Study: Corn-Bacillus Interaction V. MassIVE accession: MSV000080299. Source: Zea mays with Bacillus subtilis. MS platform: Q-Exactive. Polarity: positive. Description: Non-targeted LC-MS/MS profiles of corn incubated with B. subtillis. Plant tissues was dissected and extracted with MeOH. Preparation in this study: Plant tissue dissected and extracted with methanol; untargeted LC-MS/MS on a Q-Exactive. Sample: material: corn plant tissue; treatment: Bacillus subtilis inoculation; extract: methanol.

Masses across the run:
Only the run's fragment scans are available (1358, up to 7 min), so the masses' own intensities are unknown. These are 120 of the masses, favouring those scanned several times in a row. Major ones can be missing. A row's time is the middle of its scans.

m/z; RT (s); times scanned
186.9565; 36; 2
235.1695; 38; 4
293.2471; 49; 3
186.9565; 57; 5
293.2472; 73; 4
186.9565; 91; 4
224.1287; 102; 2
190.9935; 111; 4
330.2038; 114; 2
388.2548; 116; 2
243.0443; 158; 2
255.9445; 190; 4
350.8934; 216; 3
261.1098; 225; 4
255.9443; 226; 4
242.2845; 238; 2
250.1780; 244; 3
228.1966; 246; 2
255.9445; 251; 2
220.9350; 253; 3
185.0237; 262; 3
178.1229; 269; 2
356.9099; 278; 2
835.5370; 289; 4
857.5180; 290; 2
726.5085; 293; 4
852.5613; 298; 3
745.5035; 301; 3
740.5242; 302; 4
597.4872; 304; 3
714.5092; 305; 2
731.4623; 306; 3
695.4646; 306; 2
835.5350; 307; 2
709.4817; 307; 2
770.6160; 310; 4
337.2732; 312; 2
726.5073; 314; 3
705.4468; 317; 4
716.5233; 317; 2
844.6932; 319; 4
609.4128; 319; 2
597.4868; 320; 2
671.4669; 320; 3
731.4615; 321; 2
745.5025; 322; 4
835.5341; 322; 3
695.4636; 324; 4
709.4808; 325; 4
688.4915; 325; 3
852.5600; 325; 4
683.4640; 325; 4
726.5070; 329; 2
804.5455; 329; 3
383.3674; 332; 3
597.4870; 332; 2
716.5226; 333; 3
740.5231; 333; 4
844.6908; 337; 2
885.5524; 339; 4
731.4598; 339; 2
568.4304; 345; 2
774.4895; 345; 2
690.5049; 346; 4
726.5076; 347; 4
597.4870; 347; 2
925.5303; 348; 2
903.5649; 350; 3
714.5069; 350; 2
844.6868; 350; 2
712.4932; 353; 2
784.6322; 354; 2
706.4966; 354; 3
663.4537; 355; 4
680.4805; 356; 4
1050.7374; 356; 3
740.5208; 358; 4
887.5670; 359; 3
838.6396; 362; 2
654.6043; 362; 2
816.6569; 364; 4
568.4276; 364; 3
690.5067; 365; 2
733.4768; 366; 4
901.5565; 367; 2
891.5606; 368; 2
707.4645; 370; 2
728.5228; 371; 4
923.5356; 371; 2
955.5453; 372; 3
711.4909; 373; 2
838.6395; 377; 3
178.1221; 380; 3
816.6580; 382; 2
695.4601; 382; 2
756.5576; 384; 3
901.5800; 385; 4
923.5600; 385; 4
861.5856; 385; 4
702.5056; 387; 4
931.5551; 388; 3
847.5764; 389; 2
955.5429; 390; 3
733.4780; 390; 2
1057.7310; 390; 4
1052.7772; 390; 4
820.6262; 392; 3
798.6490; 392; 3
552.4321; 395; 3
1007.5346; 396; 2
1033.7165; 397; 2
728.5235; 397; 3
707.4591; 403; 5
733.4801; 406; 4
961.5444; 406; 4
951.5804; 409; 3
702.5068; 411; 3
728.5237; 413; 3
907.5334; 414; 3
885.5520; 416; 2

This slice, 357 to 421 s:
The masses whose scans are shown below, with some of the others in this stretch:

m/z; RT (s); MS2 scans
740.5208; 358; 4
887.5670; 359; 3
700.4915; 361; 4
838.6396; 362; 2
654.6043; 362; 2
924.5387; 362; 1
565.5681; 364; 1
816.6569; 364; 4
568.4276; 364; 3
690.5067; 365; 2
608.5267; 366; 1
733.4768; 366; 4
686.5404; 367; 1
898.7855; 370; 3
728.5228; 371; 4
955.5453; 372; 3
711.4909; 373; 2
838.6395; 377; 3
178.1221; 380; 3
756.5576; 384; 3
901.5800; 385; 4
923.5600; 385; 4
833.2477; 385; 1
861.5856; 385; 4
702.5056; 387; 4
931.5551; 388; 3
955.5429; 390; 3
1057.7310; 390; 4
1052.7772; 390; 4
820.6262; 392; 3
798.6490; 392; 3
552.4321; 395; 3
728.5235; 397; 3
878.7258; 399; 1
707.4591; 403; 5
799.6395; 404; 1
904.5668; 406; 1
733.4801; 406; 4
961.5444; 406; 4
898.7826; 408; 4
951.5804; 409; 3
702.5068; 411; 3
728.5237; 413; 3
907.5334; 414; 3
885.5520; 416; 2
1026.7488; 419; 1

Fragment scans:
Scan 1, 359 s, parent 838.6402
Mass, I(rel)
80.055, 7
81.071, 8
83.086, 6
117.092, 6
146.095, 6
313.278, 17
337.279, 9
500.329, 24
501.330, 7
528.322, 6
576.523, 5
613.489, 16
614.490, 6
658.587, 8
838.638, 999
Likely the lipid HexCer 40:1;O4 (C46H89NO10, [M+Na]+). This ion alone may not settle the call.
Peak formulas, by exact mass:
  81.071 = C6H9+
  83.086 = C6H11+
  313.278 = C22H35N+•
  576.523 = C33H70NO6+
  838.638 = C46H89NNaO10+ (precursor)

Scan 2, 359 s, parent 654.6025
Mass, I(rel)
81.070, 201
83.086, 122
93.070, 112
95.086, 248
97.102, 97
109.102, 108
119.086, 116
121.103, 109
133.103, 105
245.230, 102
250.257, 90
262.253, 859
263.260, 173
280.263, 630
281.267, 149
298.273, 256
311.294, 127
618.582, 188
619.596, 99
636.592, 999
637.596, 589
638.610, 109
The ion is C40H80NO5+. Likely class: Sphingolipids.
Peak formulas, by exact mass:
  81.070 = C6H9+
  83.086 = C6H11+
  93.070 = C7H9+
  95.086 = C7H11+
  97.102 = C7H13+
  119.086 = C9H11+
  262.253 = C18H32N+
  280.263 = C18H34NO+
  298.273 = C18H36NO2+
  311.294 = C20H39O2+
  618.582 = C40H76NO3+ (loss of 2 H2O)
  636.592 = C40H78NO4+ (loss of H2O)

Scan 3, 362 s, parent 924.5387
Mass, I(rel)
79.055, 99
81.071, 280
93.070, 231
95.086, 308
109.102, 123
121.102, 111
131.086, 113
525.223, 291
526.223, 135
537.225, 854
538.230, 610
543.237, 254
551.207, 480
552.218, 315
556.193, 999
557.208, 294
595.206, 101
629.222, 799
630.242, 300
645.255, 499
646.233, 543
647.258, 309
Fragments with one fitting formula: 131.086 C10H11+, 121.102 C9H13+, 95.086 C7H11+, 93.070 C7H9+, 81.071 C6H9+, 79.055 C6H7+.

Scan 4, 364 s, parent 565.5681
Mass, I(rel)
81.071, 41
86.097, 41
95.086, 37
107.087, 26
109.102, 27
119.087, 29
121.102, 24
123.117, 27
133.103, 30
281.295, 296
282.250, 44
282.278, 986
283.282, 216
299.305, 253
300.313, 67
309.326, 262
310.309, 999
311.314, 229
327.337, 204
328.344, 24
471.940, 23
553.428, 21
[M+H]+ of C36H72N2O2; probably N-[2-(hexadecanoylamino)ethyl]octadecanamide, CCCCCCCCCCCCCCCCCC(=O)NCCNC(=O)CCCCCCCCCCCCCCC or a near isomer. Likely class: Fatty Acyls.
Peak formulas, by exact mass:
  81.071 = C6H9+
  86.097 = C5H12N+
  281.295 = C18H37N2+
  282.278 = C18H36NO+
  299.305 = C18H39N2O+
  309.326 = C20H41N2+
  310.309 = C20H40NO+
  327.337 = C20H43N2O+

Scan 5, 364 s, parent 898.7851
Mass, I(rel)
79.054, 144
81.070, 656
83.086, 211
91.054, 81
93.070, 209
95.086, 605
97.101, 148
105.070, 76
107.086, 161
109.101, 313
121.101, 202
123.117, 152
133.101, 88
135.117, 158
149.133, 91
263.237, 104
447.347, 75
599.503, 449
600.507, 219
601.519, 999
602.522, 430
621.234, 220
Level 3: TG 54:5 | C57H100O6 | [M+NH4]+.
Peak formulas, by exact mass:
  79.054 = C6H7+
  81.070 = C6H9+
  83.086 = C6H11+
  91.054 = C7H7+
  93.070 = C7H9+
  95.086 = C7H11+
  97.101 = C7H13+
  105.070 = C8H9+
  107.086 = C8H11+
  109.101 = C8H13+
  121.101 = C9H13+
  123.117 = C9H15+
  133.101 = C10H13+
  135.117 = C10H15+
  149.133 = C11H17+
  263.237 = C18H31O+
  447.347 = C28H47O4+
  599.503 = C39H67O4+
  601.519 = C39H69O4+

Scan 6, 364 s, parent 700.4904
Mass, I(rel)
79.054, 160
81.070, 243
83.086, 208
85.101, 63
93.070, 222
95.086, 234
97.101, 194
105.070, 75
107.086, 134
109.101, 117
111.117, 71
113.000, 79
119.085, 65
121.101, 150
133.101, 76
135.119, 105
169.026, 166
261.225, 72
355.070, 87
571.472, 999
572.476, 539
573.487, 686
C38H71NO8P+; most likely C38H67O8P as [M+NH4]+. No structure assigned.
Peak formulas, by exact mass:
  79.054 = C6H7+
  81.070 = C6H9+
  83.086 = C6H11+
  85.101 = C6H13+
  93.070 = C7H9+
  95.086 = C7H11+
  97.101 = C7H13+
  105.070 = C8H9+
  107.086 = C8H11+
  109.101 = C8H13+
  111.117 = C8H15+
  113.000 = CH6O4P+
  119.085 = C9H11+
  121.101 = C9H13+
  133.101 = C10H13+
  169.026 = C4H10O5P+
  571.472 = C37H63O4+
  573.487 = C37H65O4+

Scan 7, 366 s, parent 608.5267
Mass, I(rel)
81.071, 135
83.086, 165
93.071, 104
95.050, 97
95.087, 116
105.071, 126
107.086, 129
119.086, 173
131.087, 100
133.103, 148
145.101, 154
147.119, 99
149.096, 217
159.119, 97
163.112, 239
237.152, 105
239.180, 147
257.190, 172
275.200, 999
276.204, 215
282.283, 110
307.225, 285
C37H70NO5+; most likely C37H66O5 as [M+NH4]+. No structure assigned.
Peak formulas, by exact mass:
  81.071 = C6H9+
  83.086 = C6H11+
  93.071 = C7H9+
  95.050 = C6H7O+
  95.087 = C7H11+
  107.086 = C8H11+
  119.086 = C9H11+
  145.101 = C11H13+
  149.096 = C10H13O+
  163.112 = C11H15O+
  237.152 = C17H19N+•
  239.180 = C18H23+
  257.190 = C18H25O+
  275.200 = C18H27O2+
  307.225 = C19H31O3+

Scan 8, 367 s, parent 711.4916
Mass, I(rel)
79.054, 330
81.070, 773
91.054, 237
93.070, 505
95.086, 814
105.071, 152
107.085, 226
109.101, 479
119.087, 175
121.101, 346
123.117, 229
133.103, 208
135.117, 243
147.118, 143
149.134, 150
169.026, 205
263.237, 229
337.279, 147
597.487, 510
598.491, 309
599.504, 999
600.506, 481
[M+H]+ of C40H71O8P; a weak lead is CCCCCC=CCC=CCCCCCCCC(=O)OCC(COP(=O)(O)OC)OC(=O)CCCCCCCC=CCC=CCCCCC or something close to it.
Peak formulas, by exact mass:
  79.054 = C6H7+
  81.070 = C6H9+
  91.054 = C7H7+
  93.070 = C7H9+
  95.086 = C7H11+
  107.085 = C8H11+
  109.101 = C8H13+
  121.101 = C9H13+
  123.117 = C9H15+
  135.117 = C10H15+
  169.026 = C4H10O5P+
  263.237 = C18H31O+
  599.504 = C39H67O4+

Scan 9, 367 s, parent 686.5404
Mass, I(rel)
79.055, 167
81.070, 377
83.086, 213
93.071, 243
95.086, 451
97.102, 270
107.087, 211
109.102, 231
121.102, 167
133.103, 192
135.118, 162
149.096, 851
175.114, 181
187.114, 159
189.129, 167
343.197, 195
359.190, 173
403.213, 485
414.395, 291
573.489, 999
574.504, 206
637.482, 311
Ion formula probably C35H76NO11+. The call may need more than this one scan.
Peak formulas, by exact mass:
  79.055 = C6H7+
  81.070 = C6H9+
  83.086 = C6H11+
  93.071 = C7H9+
  95.086 = C7H11+
  97.102 = C7H13+
  107.087 = C8H11+
  109.102 = C8H13+
  149.096 = C10H13O+
  343.197 = C14H31O9+
  359.190 = C14H31O10+
  574.504 = C33H68NO6+

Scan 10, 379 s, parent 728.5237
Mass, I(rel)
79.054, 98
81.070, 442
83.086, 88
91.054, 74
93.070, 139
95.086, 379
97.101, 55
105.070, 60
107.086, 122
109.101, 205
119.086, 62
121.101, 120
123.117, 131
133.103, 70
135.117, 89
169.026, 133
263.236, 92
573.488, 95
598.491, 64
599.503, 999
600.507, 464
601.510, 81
This mass peaks at the same time as that of scan 8, and together they fit one molecule, C40H71O8P, as [M+H]+ there and [M+NH4]+ here. [M+NH4]+ of C40H71O8P; probably CCCCCC=CCC=CCCCCCCCC(=O)OCC(COP(=O)(O)OC)OC(=O)CCCCCCCC=CCC=CCCCCC or a near isomer.
Peak formulas, by exact mass:
  79.054 = C6H7+
  81.070 = C6H9+
  83.086 = C6H11+
  91.054 = C7H7+
  93.070 = C7H9+
  95.086 = C7H11+
  97.101 = C7H13+
  105.070 = C8H9+
  107.086 = C8H11+
  109.101 = C8H13+
  119.086 = C9H11+
  121.101 = C9H13+
  123.117 = C9H15+
  135.117 = C10H15+
  169.026 = C4H10O5P+
  263.236 = C18H31O+
  573.488 = C37H65O4+
  599.503 = C39H67O4+

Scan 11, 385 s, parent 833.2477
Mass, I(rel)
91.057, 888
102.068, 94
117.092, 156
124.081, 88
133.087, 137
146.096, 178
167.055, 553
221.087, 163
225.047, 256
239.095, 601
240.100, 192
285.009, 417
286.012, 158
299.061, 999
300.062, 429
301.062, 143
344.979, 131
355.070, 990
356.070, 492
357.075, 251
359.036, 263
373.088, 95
Reads as siloxane background ion.

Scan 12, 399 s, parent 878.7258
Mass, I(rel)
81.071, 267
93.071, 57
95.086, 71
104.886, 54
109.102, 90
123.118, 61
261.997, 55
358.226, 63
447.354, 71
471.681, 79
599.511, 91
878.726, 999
Ion formula probably C56H96NO6+.
Peak formulas, by exact mass:
  81.071 = C6H9+
  93.071 = C7H9+
  95.086 = C7H11+
  109.102 = C8H13+
  878.726 = C56H96NO6+ (precursor)

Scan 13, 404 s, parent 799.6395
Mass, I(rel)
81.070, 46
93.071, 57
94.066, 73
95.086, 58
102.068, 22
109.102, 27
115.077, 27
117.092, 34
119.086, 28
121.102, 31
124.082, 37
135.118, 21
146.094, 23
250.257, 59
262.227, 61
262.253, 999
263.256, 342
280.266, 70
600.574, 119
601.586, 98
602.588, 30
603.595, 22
Likely the lipid HexCer 39:3;O3 (C45H83NO9, [M+NH4]+).
Peak formulas, by exact mass:
  81.070 = C6H9+
  93.071 = C7H9+
  94.066 = C6H8N+
  95.086 = C7H11+
  262.253 = C18H32N+
  600.574 = C40H74NO2+
  601.586 = C36H77N2O4+

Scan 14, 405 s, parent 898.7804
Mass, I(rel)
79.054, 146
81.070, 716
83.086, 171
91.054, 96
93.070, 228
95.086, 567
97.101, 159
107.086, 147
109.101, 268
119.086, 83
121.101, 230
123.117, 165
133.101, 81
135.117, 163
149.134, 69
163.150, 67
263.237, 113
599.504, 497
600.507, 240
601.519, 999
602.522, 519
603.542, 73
Ion formula probably C57H104NO6+.
Peak formulas, by exact mass:
  79.054 = C6H7+
  81.070 = C6H9+
  83.086 = C6H11+
  91.054 = C7H7+
  93.070 = C7H9+
  95.086 = C7H11+
  97.101 = C7H13+
  107.086 = C8H11+
  109.101 = C8H13+
  119.086 = C9H11+
  121.101 = C9H13+
  123.117 = C9H15+
  133.101 = C10H13+
  135.117 = C10H15+
  263.237 = C18H31O+
  599.504 = C39H67O4+
  601.519 = C39H69O4+

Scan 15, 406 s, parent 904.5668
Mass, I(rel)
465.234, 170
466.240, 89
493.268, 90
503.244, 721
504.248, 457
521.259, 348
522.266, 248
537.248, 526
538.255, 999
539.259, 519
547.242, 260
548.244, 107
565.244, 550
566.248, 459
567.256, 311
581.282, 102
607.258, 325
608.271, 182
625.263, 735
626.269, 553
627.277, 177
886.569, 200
C55H75N4O7+; most likely C55H74N4O7 as [M+H]+. No structure assigned. Likely class: Tetrapyrroles and derivatives. What was isolated is the M+1 isotope of that ion.

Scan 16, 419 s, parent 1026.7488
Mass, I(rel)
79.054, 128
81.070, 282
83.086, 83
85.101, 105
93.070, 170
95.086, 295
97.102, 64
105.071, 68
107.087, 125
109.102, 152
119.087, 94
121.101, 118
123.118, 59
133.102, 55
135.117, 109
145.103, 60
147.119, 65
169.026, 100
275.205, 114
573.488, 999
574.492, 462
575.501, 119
Fragments with one fitting formula: 135.117 C10H15+, 121.101 C9H13+, 97.102 C7H13+, 95.086 C7H11+, 93.070 C7H9+, 85.101 C6H13+, 83.086 C6H11+, 81.070 C6H9+, 79.054 C6H7+.

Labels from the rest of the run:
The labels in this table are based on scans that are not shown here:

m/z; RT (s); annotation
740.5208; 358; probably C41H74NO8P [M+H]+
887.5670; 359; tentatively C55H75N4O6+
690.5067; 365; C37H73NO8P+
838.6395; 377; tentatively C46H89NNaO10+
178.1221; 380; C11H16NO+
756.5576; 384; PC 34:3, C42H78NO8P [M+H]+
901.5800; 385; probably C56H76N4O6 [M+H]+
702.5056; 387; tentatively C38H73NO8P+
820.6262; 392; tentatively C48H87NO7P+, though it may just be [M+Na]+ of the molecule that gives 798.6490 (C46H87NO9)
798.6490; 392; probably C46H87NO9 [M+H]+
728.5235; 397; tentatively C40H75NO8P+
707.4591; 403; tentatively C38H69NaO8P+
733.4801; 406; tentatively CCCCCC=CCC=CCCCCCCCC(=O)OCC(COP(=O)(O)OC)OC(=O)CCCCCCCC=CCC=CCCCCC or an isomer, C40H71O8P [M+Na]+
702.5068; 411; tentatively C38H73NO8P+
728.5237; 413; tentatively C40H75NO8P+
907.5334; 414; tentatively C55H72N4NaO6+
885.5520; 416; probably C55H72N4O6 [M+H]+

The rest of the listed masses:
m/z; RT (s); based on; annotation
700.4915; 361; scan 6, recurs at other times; probably C38H67O8P [M+NH4]+ (perhaps background, or a peak's tail)
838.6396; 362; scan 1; likely HexCer 40:1;O4, C46H89NO10 [M+Na]+
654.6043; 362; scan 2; C40H80NO5+
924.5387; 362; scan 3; unlabelled
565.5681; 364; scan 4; likely N-[2-(hexadecanoylamino)ethyl]octadecanamide or an isomer, C36H72N2O2 [M+H]+, usually a lab contaminant
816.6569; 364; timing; probably [M+H]+ of the molecule that gives 838.6396 (likely HexCer 40:1;O4)
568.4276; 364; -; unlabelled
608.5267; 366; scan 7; probably C37H66O5 [M+NH4]+
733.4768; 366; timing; probably [M+Na]+ of the molecule that gives 728.5228 (C40H71O8P)
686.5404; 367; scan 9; tentatively C35H76NO11+
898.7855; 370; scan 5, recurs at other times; TG 54:5, C57H100O6 [M+NH4]+ (perhaps background, or a peak's tail)
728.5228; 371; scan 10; likely CCCCCC=CCC=CCCCCCCCC(=O)OCC(COP(=O)(O)OC)OC(=O)CCCCCCCC=CCC=CCCCCC or an isomer, C40H71O8P [M+NH4]+
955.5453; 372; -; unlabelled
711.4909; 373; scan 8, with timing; probably [M+H]+ of the molecule that gives 728.5228 (C40H71O8P)
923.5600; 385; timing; probably [M+Na]+ of the molecule that gives 901.5800 (C56H76N4O6)
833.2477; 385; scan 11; probably a siloxane background ion
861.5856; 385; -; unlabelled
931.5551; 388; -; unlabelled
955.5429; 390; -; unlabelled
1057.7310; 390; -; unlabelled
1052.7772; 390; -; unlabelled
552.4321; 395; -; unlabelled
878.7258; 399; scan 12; tentatively C56H96NO6+
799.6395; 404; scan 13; likely HexCer 39:3;O3, C45H83NO9 [M+NH4]+
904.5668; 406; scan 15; perhaps an isotope peak of C55H75N4O7+
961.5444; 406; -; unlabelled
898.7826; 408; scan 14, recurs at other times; tentatively C57H104NO6+ (perhaps background, or a peak's tail)
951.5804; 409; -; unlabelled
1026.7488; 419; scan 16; unlabelled

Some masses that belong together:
- At 362 s, 2 masses probably come from one molecule, likely HexCer 40:1;O4 (C46H89NO10): 838.6396 [M+Na]+ and 816.6569 [M+H]+.
- At 371 s, 3 masses probably come from one molecule, likely CCCCCC=CCC=CCCCCCCCC(=O)OCC(COP(=O)(O)OC)OC(=O)CCCCCCCC=CCC=CCCCCC or an isomer (C40H71O8P): 728.5228 [M+NH4]+, 711.4909 [M+H]+ and 733.4768 [M+Na]+.
- At 385 s, 2 masses probably come from one molecule, C56H76N4O6: 901.5800 [M+H]+ and 923.5600 [M+Na]+.